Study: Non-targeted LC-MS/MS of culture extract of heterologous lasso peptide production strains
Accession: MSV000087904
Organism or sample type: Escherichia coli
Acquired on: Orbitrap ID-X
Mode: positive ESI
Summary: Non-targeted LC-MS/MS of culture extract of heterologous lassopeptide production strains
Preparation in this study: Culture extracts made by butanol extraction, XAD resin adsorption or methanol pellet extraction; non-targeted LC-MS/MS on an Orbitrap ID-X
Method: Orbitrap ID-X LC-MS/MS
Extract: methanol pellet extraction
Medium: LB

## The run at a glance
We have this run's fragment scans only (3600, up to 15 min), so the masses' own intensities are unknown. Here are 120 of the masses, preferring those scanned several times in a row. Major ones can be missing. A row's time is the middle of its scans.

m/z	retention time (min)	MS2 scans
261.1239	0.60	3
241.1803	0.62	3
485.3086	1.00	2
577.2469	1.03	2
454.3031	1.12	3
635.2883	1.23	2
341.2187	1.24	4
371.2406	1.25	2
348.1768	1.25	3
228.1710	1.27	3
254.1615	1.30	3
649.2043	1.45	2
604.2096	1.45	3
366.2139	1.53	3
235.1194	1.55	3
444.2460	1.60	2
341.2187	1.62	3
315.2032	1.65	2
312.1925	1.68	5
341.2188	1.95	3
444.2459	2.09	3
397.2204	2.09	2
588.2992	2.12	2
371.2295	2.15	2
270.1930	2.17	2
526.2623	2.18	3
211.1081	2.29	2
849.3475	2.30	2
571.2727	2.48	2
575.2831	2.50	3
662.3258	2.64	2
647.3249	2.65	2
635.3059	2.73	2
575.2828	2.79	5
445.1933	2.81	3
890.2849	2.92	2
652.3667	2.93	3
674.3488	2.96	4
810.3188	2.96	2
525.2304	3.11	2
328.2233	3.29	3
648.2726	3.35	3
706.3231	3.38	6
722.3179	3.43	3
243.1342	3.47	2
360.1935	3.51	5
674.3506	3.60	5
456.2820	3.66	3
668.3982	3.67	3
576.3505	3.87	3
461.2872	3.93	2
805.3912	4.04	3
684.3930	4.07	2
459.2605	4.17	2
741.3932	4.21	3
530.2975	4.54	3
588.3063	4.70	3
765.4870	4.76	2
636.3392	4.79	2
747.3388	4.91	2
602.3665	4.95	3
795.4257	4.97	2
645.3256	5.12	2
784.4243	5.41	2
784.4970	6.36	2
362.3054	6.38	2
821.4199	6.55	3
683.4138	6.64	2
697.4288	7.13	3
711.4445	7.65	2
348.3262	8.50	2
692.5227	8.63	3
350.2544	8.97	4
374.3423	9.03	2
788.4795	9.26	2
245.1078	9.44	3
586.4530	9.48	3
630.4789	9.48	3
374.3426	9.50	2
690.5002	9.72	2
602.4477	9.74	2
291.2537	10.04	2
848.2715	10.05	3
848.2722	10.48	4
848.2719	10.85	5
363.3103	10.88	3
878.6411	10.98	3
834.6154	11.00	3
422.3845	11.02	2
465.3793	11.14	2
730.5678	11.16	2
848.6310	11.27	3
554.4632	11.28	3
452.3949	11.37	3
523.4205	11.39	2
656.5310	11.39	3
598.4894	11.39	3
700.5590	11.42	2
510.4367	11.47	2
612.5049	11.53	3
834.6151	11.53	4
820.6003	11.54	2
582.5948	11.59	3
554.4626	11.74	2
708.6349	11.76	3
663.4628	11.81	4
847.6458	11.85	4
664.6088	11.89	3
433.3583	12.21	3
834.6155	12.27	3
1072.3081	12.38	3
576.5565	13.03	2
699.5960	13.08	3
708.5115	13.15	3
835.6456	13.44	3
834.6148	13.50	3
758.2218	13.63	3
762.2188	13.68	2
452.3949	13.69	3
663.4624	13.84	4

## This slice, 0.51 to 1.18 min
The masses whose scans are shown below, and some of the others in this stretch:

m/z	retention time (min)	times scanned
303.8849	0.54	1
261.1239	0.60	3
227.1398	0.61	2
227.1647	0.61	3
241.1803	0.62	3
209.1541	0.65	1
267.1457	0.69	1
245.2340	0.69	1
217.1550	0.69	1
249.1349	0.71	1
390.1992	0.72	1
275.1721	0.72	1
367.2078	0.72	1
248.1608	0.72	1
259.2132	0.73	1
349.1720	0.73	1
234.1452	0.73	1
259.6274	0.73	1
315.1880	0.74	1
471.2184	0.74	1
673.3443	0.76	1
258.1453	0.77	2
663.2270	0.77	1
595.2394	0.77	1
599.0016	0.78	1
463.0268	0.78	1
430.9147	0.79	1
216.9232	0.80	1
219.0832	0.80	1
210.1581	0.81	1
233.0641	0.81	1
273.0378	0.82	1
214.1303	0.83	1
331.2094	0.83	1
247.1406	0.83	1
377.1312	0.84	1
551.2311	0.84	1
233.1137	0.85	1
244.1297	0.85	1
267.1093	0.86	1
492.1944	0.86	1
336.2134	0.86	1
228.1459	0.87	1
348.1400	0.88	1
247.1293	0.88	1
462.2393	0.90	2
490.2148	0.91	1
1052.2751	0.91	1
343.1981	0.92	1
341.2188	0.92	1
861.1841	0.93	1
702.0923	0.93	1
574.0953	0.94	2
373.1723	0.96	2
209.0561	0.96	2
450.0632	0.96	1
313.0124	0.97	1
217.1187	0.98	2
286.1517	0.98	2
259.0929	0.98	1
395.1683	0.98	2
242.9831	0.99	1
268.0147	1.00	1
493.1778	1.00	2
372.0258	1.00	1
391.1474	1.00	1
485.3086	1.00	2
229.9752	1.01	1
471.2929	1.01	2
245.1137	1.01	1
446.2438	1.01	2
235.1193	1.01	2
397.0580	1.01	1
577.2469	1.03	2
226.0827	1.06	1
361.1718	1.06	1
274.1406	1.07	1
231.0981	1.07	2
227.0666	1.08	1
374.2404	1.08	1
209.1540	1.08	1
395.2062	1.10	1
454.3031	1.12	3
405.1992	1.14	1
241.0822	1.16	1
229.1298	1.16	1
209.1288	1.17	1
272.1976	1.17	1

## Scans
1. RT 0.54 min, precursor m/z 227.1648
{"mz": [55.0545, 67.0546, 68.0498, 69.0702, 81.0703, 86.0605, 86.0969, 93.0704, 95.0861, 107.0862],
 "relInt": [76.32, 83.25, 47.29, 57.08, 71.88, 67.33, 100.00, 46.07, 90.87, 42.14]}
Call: Low-mass fragments fit 95.0861 C7H11+, 93.0704 C7H9+, 81.0703 C6H9+, 69.0702 C5H9+, 67.0546 C5H7+, 55.0545 C4H7+. Formula: undetermined. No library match.

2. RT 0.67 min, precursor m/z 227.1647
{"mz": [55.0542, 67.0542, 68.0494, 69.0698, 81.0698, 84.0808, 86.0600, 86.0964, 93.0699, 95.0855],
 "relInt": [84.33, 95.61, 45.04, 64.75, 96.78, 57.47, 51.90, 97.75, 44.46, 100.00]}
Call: Low-mass fragments fit 95.0855 C7H11+, 93.0699 C7H9+, 81.0698 C6H9+, 69.0698 C5H9+, 67.0542 C5H7+, 55.0542 C4H7+. Formula: undetermined. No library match.

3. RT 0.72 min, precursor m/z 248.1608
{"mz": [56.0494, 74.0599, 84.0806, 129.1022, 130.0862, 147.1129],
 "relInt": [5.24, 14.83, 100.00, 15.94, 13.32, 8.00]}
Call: [M+H]+ of C10H21N3O4; probably Thr-Lys, CC(O)C(N)C(=O)NC(CCCCN)C(=O)O or a near isomer.
Peak formulas, by exact mass: 56.0494 = C3H6N+ | 74.0599 = C3H8NO+ | 84.0806 = C5H10N+ | 129.1022 = C6H13N2O+ | 130.0862 = C6H12NO2+ | 147.1129 = C6H15N2O2+

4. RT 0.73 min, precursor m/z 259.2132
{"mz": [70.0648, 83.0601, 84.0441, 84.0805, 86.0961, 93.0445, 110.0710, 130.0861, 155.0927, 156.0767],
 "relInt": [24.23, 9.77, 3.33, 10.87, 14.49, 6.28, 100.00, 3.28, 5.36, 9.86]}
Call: Best ion formula, uncertain: C12H27N4O2+. Another ion of the same compound would help confirm this.
Peak formulas, by exact mass: 70.0648 = C4H8N+ | 83.0601 = C4H7N2+ | 84.0805 = C5H10N+ | 86.0961 = C5H12N+ | 93.0445 = C5H5N2+ | 110.0710 = C5H8N3+

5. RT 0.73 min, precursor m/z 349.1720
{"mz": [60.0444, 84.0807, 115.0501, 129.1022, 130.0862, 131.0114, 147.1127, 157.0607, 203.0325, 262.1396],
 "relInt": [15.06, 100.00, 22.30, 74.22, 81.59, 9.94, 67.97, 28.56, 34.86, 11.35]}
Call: [M+H]+ of C13H24N4O7; a weak lead is aspartylseryllysine, NCCCCC(NC(=O)C(CO)NC(=O)C(N)CC(=O)O)C(=O)O or something close to it.
Peak formulas, by exact mass: 60.0444 = C2H6NO+ | 84.0807 = C5H10N+ | 115.0501 = C4H7N2O2+ | 129.1022 = C6H13N2O+ | 130.0862 = C6H12NO2+ | 147.1127 = C6H15N2O2+ | 157.0607 = C6H9N2O3+ | 262.1396 = C10H20N3O5+ loss of C3H5NO2

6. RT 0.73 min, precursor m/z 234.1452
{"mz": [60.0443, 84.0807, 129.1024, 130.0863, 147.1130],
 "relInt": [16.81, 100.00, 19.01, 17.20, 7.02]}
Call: [M+H]+ of C9H19N3O4; probably Seryl-lysine, NCCCCC(NC(=O)C(N)CO)C(=O)O or a near isomer. Likely class: Carboxylic acids and derivatives.
Peak formulas, by exact mass: 60.0443 = C2H6NO+ | 84.0807 = C5H10N+ | 129.1024 = C6H13N2O+ | 130.0863 = C6H12NO2+ | 147.1130 = C6H15N2O2+ loss of C3H5NO2

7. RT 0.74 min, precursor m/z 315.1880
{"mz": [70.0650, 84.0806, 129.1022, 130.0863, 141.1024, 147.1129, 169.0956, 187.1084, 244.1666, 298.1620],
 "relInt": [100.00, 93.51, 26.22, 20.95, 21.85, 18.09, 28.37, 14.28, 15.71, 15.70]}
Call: Precursor loses NH3 to 298.1620. Low-mass fragments fit 147.1129 C6H15N2O2+, 130.0863 C6H12NO2+, 129.1022 C6H13N2O+, 84.0806 C5H10N+, 70.0650 C4H8N+. Commonly read as 84.0806 (lysine or pipecolate immonium), 70.0650 (proline immonium), though other structures fit. Tentative formulas, best first: C19H27N2S+ 0.15. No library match.

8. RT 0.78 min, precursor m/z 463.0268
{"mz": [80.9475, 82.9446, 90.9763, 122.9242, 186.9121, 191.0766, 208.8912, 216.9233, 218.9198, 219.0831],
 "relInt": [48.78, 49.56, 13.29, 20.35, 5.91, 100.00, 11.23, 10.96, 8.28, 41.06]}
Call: Likely inorganic or metal-containing ion.

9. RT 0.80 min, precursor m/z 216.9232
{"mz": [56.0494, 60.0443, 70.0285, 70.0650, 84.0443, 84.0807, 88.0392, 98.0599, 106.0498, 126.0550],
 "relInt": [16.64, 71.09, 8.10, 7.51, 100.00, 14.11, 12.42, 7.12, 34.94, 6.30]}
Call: Formula: undetermined. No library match.

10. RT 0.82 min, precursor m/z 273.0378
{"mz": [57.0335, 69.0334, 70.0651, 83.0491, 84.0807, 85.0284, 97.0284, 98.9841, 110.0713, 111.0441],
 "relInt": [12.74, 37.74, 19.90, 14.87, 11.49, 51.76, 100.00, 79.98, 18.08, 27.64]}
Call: Low-mass fragments fit 111.0441 C6H7O2+, 110.0713 C5H8N3+, 97.0284 C5H5O2+, 85.0284 C4H5O2+, 83.0491 C5H7O+, 70.0651 C4H8N+, 69.0334 C4H5O+, 57.0335 C3H5O+. Commonly read as 110.0713 (histidine immonium), 70.0651 (proline immonium), though other structures fit. Formula: undetermined. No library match.

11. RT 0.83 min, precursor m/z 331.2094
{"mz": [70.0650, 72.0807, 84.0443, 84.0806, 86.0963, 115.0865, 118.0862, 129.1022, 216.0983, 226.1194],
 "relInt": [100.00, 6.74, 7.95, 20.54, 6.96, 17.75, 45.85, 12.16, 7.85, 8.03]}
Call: Best ion formula, uncertain: C13H27N6O4+.
Peak formulas, by exact mass: 70.0650 = C4H8N+ | 72.0807 = C4H10N+ | 84.0443 = C4H6NO+ | 84.0806 = C5H10N+ | 86.0963 = C5H12N+ | 115.0865 = C5H11N2O+ | 118.0862 = C5H12NO2+ | 129.1022 = C6H13N2O+ | 216.0983 = C8H14N3O4+ | 226.1194 = C10H16N3O3+

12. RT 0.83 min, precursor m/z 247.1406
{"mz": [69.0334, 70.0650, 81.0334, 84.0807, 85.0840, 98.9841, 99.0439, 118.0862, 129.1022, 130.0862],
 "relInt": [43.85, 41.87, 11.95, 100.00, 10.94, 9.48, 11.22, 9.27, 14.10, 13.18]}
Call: Best ion formula, uncertain: C9H19N4O4+. This spectrum alone may not be enough to confirm it.
Peak formulas, by exact mass: 69.0334 = C4H5O+ | 70.0650 = C4H8N+ | 81.0334 = C5H5O+ | 84.0807 = C5H10N+ | 99.0439 = C5H7O2+ | 118.0862 = C5H12NO2+ | 129.1022 = C6H13N2O+ | 130.0862 = C6H12NO2+

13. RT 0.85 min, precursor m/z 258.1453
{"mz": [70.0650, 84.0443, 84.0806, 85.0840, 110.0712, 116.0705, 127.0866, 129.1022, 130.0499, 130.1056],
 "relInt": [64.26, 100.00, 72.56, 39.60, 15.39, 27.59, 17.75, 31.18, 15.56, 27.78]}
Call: Best ion formula, uncertain: C11H20N3O4+.
Peak formulas, by exact mass: 70.0650 = C4H8N+ | 84.0443 = C4H6NO+ | 84.0806 = C5H10N+ | 110.0712 = C5H8N3+ | 116.0705 = C5H10NO2+ | 127.0866 = C6H11N2O+ | 129.1022 = C6H13N2O+ | 130.0499 = C5H8NO3+
Candidates, with the chance of each: PyroGlu-Lys, NCCCCC(NC(=O)C1CCC(=O)N1)C(=O)O as [M+H]+: 0.15 | H-Glu-Lys-OH, NCCCCC(NC(=O)C(N)CCC(=O)O)C(=O)O as [M+H-H2O]+: 0.04 | not listed: 0.81

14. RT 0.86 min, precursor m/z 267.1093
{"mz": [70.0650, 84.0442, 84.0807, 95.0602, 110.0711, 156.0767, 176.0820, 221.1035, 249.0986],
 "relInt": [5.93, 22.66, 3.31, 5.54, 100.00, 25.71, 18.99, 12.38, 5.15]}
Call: [M+H]+ of C11H14N4O4; a weak lead is O=C1CCC(C(=O)NC(Cc2cnc[nH]2)C(=O)O)N1 or something close to it. Likely class: Carboxylic acids and derivatives.
Peak formulas, by exact mass: 70.0650 = C4H8N+ | 84.0442 = C4H6NO+ | 95.0602 = C5H7N2+ | 110.0711 = C5H8N3+ | 156.0767 = C6H10N3O2+ | 176.0820 = C9H10N3O+ loss of C2H5NO3 | 221.1035 = C10H13N4O2+ loss of CH2O2 | 249.0986 = C11H13N4O3+ loss of H2O

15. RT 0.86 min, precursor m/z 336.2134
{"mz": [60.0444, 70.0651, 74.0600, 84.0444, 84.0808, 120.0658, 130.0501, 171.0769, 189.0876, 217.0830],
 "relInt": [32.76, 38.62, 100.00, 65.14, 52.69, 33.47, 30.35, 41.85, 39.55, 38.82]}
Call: Best ion formula, uncertain: C14H30N3O6+.
Peak formulas, by exact mass: 60.0444 = C2H6NO+ | 70.0651 = C4H8N+ | 74.0600 = C3H8NO+ | 84.0444 = C4H6NO+ | 84.0808 = C5H10N+ | 120.0658 = C4H10NO3+ | 130.0501 = C5H8NO3+ | 171.0769 = C7H11N2O3+ | 189.0876 = C7H13N2O4+

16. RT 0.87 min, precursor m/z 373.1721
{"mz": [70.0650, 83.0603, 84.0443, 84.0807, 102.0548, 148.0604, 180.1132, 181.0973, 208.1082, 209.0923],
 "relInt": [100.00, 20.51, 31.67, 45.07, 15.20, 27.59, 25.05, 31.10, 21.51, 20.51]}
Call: [M+H]+ of C15H24N4O7; a weak lead is Gln-Pro-Glu, NC(=O)CCC(N)C(=O)N1CCCC1C(=O)NC(CCC(=O)O)C(=O)O or something close to it.
Peak formulas, by exact mass: 70.0650 = C4H8N+ | 83.0603 = C4H7N2+ | 84.0443 = C4H6NO+ | 84.0807 = C5H10N+ | 102.0548 = C4H8NO2+ | 148.0604 = C5H10NO4+ | 180.1132 = C9H14N3O+ | 181.0973 = C9H13N2O2+ | 208.1082 = C10H14N3O2+ | 209.0923 = C10H13N2O3+
Candidates for C15H24N4O7 [M+H]+, with the chance of each: Gln-Pro-Glu, NC(=O)CCC(N)C(=O)N1CCCC1C(=O)NC(CCC(=O)O)C(=O)O: 0.20 | not listed: 0.80

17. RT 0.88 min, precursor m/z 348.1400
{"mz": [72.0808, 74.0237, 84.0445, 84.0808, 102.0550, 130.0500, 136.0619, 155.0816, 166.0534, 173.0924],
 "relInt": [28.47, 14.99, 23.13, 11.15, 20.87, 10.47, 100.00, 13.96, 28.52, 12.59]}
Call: Low-mass fragments fit 173.0924 C7H13N2O3+, 155.0816 C7H11N2O2+, 136.0619 C5H6N5+, 130.0500 C5H8NO3+, 102.0550 C4H8NO2+, 84.0808 C5H10N+, 84.0445 C4H6NO+, 74.0237 C2H4NO2+, 72.0808 C4H10N+. Commonly read as 136.0619 (protonated adenine), 84.0445 (glutamate or glutamine fragment), though other structures fit. Formula: undetermined. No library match.

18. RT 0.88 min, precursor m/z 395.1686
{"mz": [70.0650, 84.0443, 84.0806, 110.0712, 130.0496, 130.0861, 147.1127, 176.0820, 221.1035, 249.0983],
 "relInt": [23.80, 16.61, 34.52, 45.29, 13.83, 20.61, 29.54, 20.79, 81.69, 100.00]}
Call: Likely formula C16H22N6O6 ([M+H]+, ion C16H23N6O6+). A better scan would help confirm this.
Peak formulas, by exact mass: 70.0650 = C4H8N+ | 84.0443 = C4H6NO+ | 84.0806 = C5H10N+ | 110.0712 = C5H8N3+ | 130.0496 = C5H8NO3+ | 130.0861 = C6H12NO2+ | 147.1127 = C6H15N2O2+ | 176.0820 = C9H10N3O+ | 221.1035 = C10H13N4O2+ | 249.0983 = C11H13N4O3+
Candidates, with the chance of each: NC(=O)CCC(NC(=O)C(Cc1cnc[nH]1)NC(=O)C1CCC(=O)N1)C(=O)O as [M+H]+ (in silico): 0.13 | NC(=O)CCC(NC(=O)C(Cc1cnc[nH]1)NC(=O)C(N)CCC(=O)O)C(=O)O as [M+H-H2O]+: 0.09 | not listed: 0.78

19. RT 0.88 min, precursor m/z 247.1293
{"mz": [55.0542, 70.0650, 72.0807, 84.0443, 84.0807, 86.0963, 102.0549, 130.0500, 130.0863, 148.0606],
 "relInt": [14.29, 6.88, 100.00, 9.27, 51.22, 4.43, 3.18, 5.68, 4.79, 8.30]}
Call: Likely formula C10H18N2O5 ([M+H]+, ion C10H19N2O5+). Likely class: Carboxylic acids and derivatives.
Peak formulas, by exact mass: 55.0542 = C4H7+ | 70.0650 = C4H8N+ | 72.0807 = C4H10N+ | 84.0443 = C4H6NO+ | 84.0807 = C5H10N+ | 86.0963 = C5H12N+ | 130.0500 = C5H8NO3+ | 130.0863 = C6H12NO2+ | 148.0606 = C5H10NO4+ loss of C5H9NO

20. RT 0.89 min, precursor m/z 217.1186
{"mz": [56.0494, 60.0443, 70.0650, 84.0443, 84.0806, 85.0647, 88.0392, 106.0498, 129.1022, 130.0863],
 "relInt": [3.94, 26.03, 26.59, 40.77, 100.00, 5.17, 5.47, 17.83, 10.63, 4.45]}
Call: Likely formula C9H16N2O4 ([M+H]+, ion C9H17N2O4+). Likely class: Carboxylic acids and derivatives.
Peak formulas, by exact mass: 60.0443 = C2H6NO+ | 70.0650 = C4H8N+ | 84.0443 = C4H6NO+ | 84.0806 = C5H10N+ | 85.0647 = C5H9O+ | 88.0392 = C3H6NO2+ | 106.0498 = C3H8NO3+ | 129.1022 = C6H13N2O+ loss of C3H4O3 | 130.0863 = C6H12NO2+ loss of C3H5NO2

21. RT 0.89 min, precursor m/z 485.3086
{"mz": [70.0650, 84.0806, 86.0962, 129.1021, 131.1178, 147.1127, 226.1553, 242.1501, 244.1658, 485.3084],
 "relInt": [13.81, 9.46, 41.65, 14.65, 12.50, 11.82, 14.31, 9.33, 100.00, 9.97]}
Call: Likely formula C22H40N6O6 ([M+H]+, ion C22H41N6O6+).
Peak formulas, by exact mass: 70.0650 = C4H8N+ | 84.0806 = C5H10N+ | 86.0962 = C5H12N+ | 129.1021 = C6H13N2O+ | 131.1178 = C6H15N2O+ | 147.1127 = C6H15N2O2+ | 226.1553 = C11H20N3O2+ | 242.1501 = C11H20N3O3+ | 244.1658 = C11H22N3O3+ | 485.3084 = C22H41N6O6+ (precursor)
Candidates for C22H40N6O6 [M+H]+, with the chance of each: CCC(C)C(N)C(=O)NC(CCC(N)=O)C(=O)N1CCCC1C(=O)NC(CCCCN)C(=O)O (in silico): 0.17 | CC(C)CC(N)C(=O)NC(CCC(N)=O)C(=O)N1CCCC1C(=O)NC(CCCCN)C(=O)O (in silico): 0.03 | not listed: 0.80

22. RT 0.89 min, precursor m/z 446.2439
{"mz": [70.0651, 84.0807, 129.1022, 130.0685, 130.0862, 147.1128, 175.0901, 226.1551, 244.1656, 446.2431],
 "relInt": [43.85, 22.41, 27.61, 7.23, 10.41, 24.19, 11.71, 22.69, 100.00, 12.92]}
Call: Likely formula C19H35N5O5S ([M+H]+, ion C19H36N5O5S+). Likely class: Polypeptides.
Peak formulas, by exact mass: 70.0651 = C4H8N+ | 84.0807 = C5H10N+ | 129.1022 = C6H13N2O+ | 130.0685 = C6H12NS+ | 130.0862 = C6H12NO2+ | 147.1128 = C6H15N2O2+ | 175.0901 = C7H15N2OS+ | 226.1551 = C11H20N3O2+ | 244.1656 = C11H22N3O3+ | 446.2431 = C19H36N5O5S+ (precursor)
Candidates for C19H35N5O5S [M+H]+, with the chance of each: CSCCC(N)C(=O)NC(C)C(=O)N1CCCC1C(=O)NC(CCCCN)C(=O)O (in silico): 0.23 | not listed: 0.77

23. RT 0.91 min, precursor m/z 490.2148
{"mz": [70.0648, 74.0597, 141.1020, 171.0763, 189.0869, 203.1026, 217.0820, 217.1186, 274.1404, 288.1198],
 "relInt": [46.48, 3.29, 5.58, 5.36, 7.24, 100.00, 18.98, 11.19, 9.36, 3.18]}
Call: Likely formula C19H31N5O10 ([M+H]+, ion C19H32N5O10+).
Peak formulas, by exact mass: 70.0648 = C4H8N+ | 141.1020 = C7H13N2O+ | 171.0763 = C7H11N2O3+ | 189.0869 = C7H13N2O4+ | 203.1026 = C8H15N2O4+ | 217.0820 = C8H13N2O5+ | 217.1186 = C9H17N2O4+ | 274.1404 = C11H20N3O5+

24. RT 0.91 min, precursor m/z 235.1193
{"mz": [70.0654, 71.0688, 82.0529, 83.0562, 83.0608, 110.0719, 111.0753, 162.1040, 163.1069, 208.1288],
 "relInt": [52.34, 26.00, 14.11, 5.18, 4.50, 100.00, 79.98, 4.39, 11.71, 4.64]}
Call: Likely Cyclo(his-pro), O=C1C(Cc2cnc[nH]2)N=C(O)C2CCCN12 (C11H14N4O2, [M+H]+).
Peak formulas, by exact mass: 70.0654 = C4H8N+ pyrrolinium (proline/pyrrolidine immonium) | 83.0608 = C4H7N2+ (*Cc1cnc[nH]1) | 110.0719 = C5H8N3+ histidine immonium
Candidates for C11H14N4O2 [M+H]+, with the chance of each: Cyclo(his-pro), O=C1C(Cc2cnc[nH]2)N=C(O)C2CCCN12: 0.81 | not listed: 0.19

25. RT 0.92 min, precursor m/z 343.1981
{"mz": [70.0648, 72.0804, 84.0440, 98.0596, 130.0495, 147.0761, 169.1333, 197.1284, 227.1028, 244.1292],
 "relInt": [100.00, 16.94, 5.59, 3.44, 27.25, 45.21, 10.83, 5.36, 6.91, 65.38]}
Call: [M+H]+ of C15H26N4O5; probably Val-Pro-Gln, CC(C)C(N)C(=O)N1CCCC1C(=O)NC(CCC(N)=O)C(=O)O or a near isomer. Likely class: Carboxylic acids and derivatives.
Peak formulas, by exact mass: 70.0648 = C4H8N+ | 72.0804 = C4H10N+ | 84.0440 = C4H6NO+ | 130.0495 = C5H8NO3+ | 147.0761 = C5H11N2O3+ | 169.1333 = C9H17N2O+ | 197.1284 = C10H17N2O2+ | 227.1028 = C10H15N2O4+ | 244.1292 = C10H18N3O4+ loss of C5H9NO

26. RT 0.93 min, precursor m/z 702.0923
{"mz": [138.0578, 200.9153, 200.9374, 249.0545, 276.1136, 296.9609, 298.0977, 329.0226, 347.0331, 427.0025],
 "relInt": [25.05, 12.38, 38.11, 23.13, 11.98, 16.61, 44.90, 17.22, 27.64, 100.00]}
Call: Best ion formula, uncertain: C20H31N3NaO19P2+.
Candidates for C20H31N3O19P2 [M+Na]+, with the chance of each: UDP-N-acetylmuramic acid, CC(=O)NC1C(OP(=O)(O)OP(=O)(O)OCC2OC(n3ccc(=O)[nH]c3=O)C(O)C2O)OC(CO)C(O)C1OC(C)C(=O)O: 0.46 | not listed: 0.54

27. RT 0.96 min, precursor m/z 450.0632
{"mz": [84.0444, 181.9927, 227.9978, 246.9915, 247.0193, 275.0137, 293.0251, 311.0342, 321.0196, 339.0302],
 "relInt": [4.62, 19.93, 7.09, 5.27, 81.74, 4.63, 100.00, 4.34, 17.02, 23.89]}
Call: Precursor loses C5H7NO3 to 321.0196. Tentative formulas, best first: C14H16N3O14+ 0.48. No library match.

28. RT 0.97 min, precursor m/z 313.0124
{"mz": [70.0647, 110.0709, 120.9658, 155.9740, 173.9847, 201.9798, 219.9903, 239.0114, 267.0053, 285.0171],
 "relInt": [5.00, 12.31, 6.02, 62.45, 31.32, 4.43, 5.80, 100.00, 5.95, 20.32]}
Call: Precursor loses CO to 285.0171, C2H2O3 to 239.0114. Low-mass fragments fit 110.0709 C5H8N3+. Formula: undetermined. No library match.

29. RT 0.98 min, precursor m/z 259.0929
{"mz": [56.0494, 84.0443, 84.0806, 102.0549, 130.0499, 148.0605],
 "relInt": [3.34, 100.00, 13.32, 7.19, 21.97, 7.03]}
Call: [M+H-H2O]+ of C10H16N2O7; a weak lead is Glu-glu, NC(CCC(=O)O)C(=O)NC(CCC(=O)O)C(=O)O or something close to it.
Peak formulas, by exact mass: 84.0443 = C4H6NO+ | 84.0806 = C5H10N+ | 102.0549 = C4H8NO2+ | 130.0499 = C5H8NO3+ | 148.0605 = C5H10NO4+

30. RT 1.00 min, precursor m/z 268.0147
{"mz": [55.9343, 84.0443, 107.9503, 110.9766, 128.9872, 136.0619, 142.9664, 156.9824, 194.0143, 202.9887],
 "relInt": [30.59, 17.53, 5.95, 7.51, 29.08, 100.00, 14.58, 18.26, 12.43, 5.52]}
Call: Likely inorganic or metal-containing ion.

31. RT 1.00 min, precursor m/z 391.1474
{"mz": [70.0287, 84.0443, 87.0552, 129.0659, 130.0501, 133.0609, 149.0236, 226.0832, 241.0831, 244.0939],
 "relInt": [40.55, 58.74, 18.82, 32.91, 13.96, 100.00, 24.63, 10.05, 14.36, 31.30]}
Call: [M+H]+ of C14H22N4O9; a weak lead is Asp-Gln-Glu, NC(=O)CCC(NC(=O)C(N)CC(=O)O)C(=O)NC(CCC(=O)O)C(=O)O or something close to it.
Peak formulas, by exact mass: 70.0287 = C3H4NO+ | 84.0443 = C4H6NO+ | 87.0552 = C3H7N2O+ | 129.0659 = C5H9N2O2+ | 130.0501 = C5H8NO3+ | 133.0609 = C4H9N2O3+ | 149.0236 = C8H5O3+ | 244.0939 = C11H16O6+•

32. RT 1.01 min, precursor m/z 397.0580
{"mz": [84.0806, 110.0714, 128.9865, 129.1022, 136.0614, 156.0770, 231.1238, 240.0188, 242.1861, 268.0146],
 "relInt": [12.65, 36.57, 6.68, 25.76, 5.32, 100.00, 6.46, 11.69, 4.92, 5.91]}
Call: Low-mass fragments fit 129.1022 C6H13N2O+, 110.0714 C5H8N3+, 84.0806 C5H10N+. Commonly read as 110.0714 (histidine immonium), though other structures fit. Tentative formulas, best first: C15H15Cl2N6O3+ 0.13. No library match.

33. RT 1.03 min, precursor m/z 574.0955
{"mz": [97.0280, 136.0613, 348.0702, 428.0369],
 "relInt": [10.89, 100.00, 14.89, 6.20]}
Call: Likely formula C16H25N5O14P2 ([M+H]+, ion C16H26N5O14P2+).
Peak formulas, by exact mass: 97.0280 = C5H5O2+ | 428.0369 = C10H16N5O10P2+
Candidates for C16H25N5O14P2 [M+H]+, with the chance of each: CC1OC(OP(=O)(O)OP(=O)(O)OCC2OC(n3cnc4c(N)ncnc43)C(O)C2O)C(O)C(O)C1O: 0.17 | CC(OP(=O)(OCC1OC(n2cnc3c(N)ncnc32)C(O)C1O)OP(=O)(O)O)C(O)C(O)C(O)C=O: 0.04 | not listed: 0.79

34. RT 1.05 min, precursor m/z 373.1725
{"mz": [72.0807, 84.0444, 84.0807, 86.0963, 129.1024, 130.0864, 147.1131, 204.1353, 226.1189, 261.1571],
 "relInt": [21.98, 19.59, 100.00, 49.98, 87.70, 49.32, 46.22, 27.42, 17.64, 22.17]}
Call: [M+H]+ of C15H24N4O7; a weak lead is PyroGlu-Asp-Lys, NCCCCC(NC(=O)C(CC(=O)O)NC(=O)C1CCC(=O)N1)C(=O)O or something close to it.
Peak formulas, by exact mass: 72.0807 = C4H10N+ | 84.0444 = C4H6NO+ | 84.0807 = C5H10N+ | 86.0963 = C5H12N+ | 129.1024 = C6H13N2O+ | 130.0864 = C6H12NO2+ | 147.1131 = C6H15N2O2+ | 226.1189 = C10H16N3O3+
Candidates, with the chance of each: PyroGlu-Asp-Lys, NCCCCC(NC(=O)C(CC(=O)O)NC(=O)C1CCC(=O)N1)C(=O)O as [M+H]+: 0.33 | Glu-Asp-Lys, NCCCCC(NC(=O)C(CC(=O)O)NC(=O)C(N)CCC(=O)O)C(=O)O as [M+H-H2O]+: 0.03 | not listed: 0.64

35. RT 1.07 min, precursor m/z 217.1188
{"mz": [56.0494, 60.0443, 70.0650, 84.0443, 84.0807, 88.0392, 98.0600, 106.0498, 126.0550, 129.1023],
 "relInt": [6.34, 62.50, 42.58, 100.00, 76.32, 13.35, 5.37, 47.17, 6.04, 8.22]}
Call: Likely formula C9H16N2O4 ([M+H]+, ion C9H17N2O4+). Likely class: Carboxylic acids and derivatives.
Peak formulas, by exact mass: 56.0494 = C3H6N+ | 60.0443 = C2H6NO+ | 70.0650 = C4H8N+ | 84.0443 = C4H6NO+ | 84.0807 = C5H10N+ | 88.0392 = C3H6NO2+ | 98.0600 = C5H8NO+ | 106.0498 = C3H8NO3+ | 126.0550 = C6H8NO2+ loss of C3H9NO2 | 129.1023 = C6H13N2O+ loss of C3H4O3

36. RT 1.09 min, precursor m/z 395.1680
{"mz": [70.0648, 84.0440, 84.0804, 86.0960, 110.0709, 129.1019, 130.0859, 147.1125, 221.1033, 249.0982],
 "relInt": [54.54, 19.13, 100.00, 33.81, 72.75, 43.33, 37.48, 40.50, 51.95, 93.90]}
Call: Low-mass fragments fit 147.1125 C6H15N2O2+, 110.0709 C5H8N3+, 86.0960 C5H12N+, 84.0804 C5H10N+, 84.0440 C4H6NO+, 70.0648 C4H8N+. Commonly read as 110.0709 (histidine immonium), 86.0960 (leucine or isoleucine immonium), 84.0804 (lysine or pipecolate immonium), though other structures fit. Tentative formulas, best first: C16H23N6O6+ 0.39. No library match.

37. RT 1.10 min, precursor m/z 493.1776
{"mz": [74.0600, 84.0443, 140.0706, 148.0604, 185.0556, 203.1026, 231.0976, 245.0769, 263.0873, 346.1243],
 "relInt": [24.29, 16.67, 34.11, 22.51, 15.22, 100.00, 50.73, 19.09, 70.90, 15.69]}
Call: Likely formula C18H28N4O12 ([M+H]+, ion C18H29N4O12+).
Peak formulas, by exact mass: 74.0600 = C3H8NO+ | 84.0443 = C4H6NO+ | 140.0706 = C7H10NO2+ | 148.0604 = C5H10NO4+ | 185.0556 = C7H9N2O4+ | 203.1026 = C8H15N2O4+ | 231.0976 = C9H15N2O5+ | 245.0769 = C9H13N2O6+ | 263.0873 = C9H15N2O7+ | 346.1243 = C13H20N3O8+
Candidates for C18H28N4O12 [M+H]+, with the chance of each: CC(O)C(N)C(=O)NC(CCC(=O)O)C(=O)NC(CC(=O)O)C(=O)NC(CCC(=O)O)C(=O)O (in silico): 0.18 | not listed: 0.82

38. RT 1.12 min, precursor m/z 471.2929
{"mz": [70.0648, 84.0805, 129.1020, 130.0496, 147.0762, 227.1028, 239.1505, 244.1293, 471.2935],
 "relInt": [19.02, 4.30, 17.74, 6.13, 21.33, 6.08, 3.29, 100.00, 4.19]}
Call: The ion is C21H39N6O6+.
Peak formulas, by exact mass: 70.0648 = C4H8N+ | 84.0805 = C5H10N+ | 129.1020 = C6H13N2O+ | 130.0496 = C5H8NO3+ | 147.0762 = C5H11N2O3+ | 227.1028 = C10H15N2O4+ | 244.1293 = C10H18N3O4+ | 471.2935 = C21H39N6O6+ (precursor)

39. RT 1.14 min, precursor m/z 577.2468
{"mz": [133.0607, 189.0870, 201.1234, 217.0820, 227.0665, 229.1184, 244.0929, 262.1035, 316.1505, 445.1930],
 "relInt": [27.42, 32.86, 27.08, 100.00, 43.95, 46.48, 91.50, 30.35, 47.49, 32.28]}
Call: Likely formula C22H36N6O12 ([M+H]+, ion C22H37N6O12+).
Peak formulas, by exact mass: 133.0607 = C4H9N2O3+ | 189.0870 = C7H13N2O4+ | 201.1234 = C9H17N2O3+ | 217.0820 = C8H13N2O5+ | 227.0665 = C9H11N2O5+ | 229.1184 = C10H17N2O4+ | 244.0929 = C9H14N3O5+ | 262.1035 = C9H16N3O6+ | 316.1505 = C13H22N3O6+ | 445.1930 = C18H29N4O9+

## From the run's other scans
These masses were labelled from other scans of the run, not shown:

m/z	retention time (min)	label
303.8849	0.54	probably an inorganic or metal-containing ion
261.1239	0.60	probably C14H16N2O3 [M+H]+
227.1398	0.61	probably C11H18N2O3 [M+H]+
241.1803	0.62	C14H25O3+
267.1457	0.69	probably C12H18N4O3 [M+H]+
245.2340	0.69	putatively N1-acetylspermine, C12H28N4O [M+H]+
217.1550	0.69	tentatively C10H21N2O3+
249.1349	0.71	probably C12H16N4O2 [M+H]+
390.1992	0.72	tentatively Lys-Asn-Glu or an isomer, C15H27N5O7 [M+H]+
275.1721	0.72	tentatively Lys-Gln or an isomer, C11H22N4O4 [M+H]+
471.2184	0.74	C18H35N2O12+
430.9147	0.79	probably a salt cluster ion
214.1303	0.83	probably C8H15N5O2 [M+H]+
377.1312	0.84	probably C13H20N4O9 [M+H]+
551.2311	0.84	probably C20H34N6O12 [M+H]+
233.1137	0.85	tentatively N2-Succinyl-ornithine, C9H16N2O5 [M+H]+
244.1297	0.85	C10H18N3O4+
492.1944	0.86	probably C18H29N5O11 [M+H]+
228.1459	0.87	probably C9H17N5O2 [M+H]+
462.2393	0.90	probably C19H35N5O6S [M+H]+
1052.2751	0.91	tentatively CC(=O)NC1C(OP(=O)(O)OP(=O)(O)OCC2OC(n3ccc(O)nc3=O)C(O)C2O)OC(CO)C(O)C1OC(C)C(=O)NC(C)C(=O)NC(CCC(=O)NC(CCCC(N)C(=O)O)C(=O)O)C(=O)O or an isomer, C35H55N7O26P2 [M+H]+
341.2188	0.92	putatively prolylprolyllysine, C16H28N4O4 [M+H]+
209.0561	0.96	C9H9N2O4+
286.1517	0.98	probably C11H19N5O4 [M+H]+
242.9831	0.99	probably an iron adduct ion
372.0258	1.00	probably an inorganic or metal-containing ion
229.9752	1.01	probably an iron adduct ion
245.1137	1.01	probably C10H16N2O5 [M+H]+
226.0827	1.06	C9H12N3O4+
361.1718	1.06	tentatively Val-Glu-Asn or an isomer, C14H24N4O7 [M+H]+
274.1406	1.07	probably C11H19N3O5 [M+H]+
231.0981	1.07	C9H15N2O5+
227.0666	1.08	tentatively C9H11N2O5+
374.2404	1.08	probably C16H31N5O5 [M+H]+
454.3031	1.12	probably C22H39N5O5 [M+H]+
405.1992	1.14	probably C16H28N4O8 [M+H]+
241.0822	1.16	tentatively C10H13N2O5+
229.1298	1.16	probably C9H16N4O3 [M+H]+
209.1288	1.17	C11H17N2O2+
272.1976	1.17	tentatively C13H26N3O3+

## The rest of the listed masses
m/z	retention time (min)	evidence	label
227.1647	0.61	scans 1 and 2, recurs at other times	unknown (perhaps background, or a peak's tail)
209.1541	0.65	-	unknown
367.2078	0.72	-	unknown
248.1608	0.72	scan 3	likely Thr-Lys or an isomer, C10H21N3O4 [M+H]+
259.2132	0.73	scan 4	tentatively C12H27N4O2+
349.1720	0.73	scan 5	tentatively aspartylseryllysine or an isomer, C13H24N4O7 [M+H]+
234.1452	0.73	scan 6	likely Seryl-lysine or an isomer, C9H19N3O4 [M+H]+
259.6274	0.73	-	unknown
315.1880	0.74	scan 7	unknown
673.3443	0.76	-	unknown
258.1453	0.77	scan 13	tentatively C11H20N3O4+
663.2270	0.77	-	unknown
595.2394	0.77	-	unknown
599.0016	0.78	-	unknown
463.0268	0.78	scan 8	probably an inorganic or metal-containing ion
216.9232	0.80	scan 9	unknown
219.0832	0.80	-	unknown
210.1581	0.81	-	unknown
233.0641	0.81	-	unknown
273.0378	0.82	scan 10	unknown
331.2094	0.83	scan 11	tentatively C13H27N6O4+
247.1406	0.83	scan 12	tentatively C9H19N4O4+
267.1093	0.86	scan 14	tentatively O=C1CCC(C(=O)NC(Cc2cnc[nH]2)C(=O)O)N1 or an isomer, C11H14N4O4 [M+H]+
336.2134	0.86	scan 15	tentatively C14H30N3O6+
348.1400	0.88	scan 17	unknown
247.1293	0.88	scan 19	probably C10H18N2O5 [M+H]+
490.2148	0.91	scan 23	probably C19H31N5O10 [M+H]+
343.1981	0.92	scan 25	likely Val-Pro-Gln or an isomer, C15H26N4O5 [M+H]+
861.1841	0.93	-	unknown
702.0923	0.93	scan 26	tentatively C20H31N3NaO19P2+
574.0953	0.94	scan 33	probably C16H25N5O14P2 [M+H]+
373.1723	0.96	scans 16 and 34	tentatively Gln-Pro-Glu or an isomer, C15H24N4O7 [M+H]+
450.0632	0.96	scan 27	unknown
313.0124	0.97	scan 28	unknown
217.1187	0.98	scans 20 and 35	probably C9H16N2O4 [M+H]+
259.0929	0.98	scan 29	tentatively Glu-glu or an isomer, C10H16N2O7 [M+H-H2O]+
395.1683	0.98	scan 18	probably C16H22N6O6 [M+H]+
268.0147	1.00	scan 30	probably an inorganic or metal-containing ion
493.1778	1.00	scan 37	probably C18H28N4O12 [M+H]+
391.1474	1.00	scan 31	tentatively Asp-Gln-Glu or an isomer, C14H22N4O9 [M+H]+
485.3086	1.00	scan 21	probably C22H40N6O6 [M+H]+
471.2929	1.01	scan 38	C21H39N6O6+
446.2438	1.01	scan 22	probably C19H35N5O5S [M+H]+
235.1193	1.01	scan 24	likely Cyclo(his-pro), C11H14N4O2 [M+H]+
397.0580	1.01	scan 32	unknown
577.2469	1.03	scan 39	probably C22H36N6O12 [M+H]+
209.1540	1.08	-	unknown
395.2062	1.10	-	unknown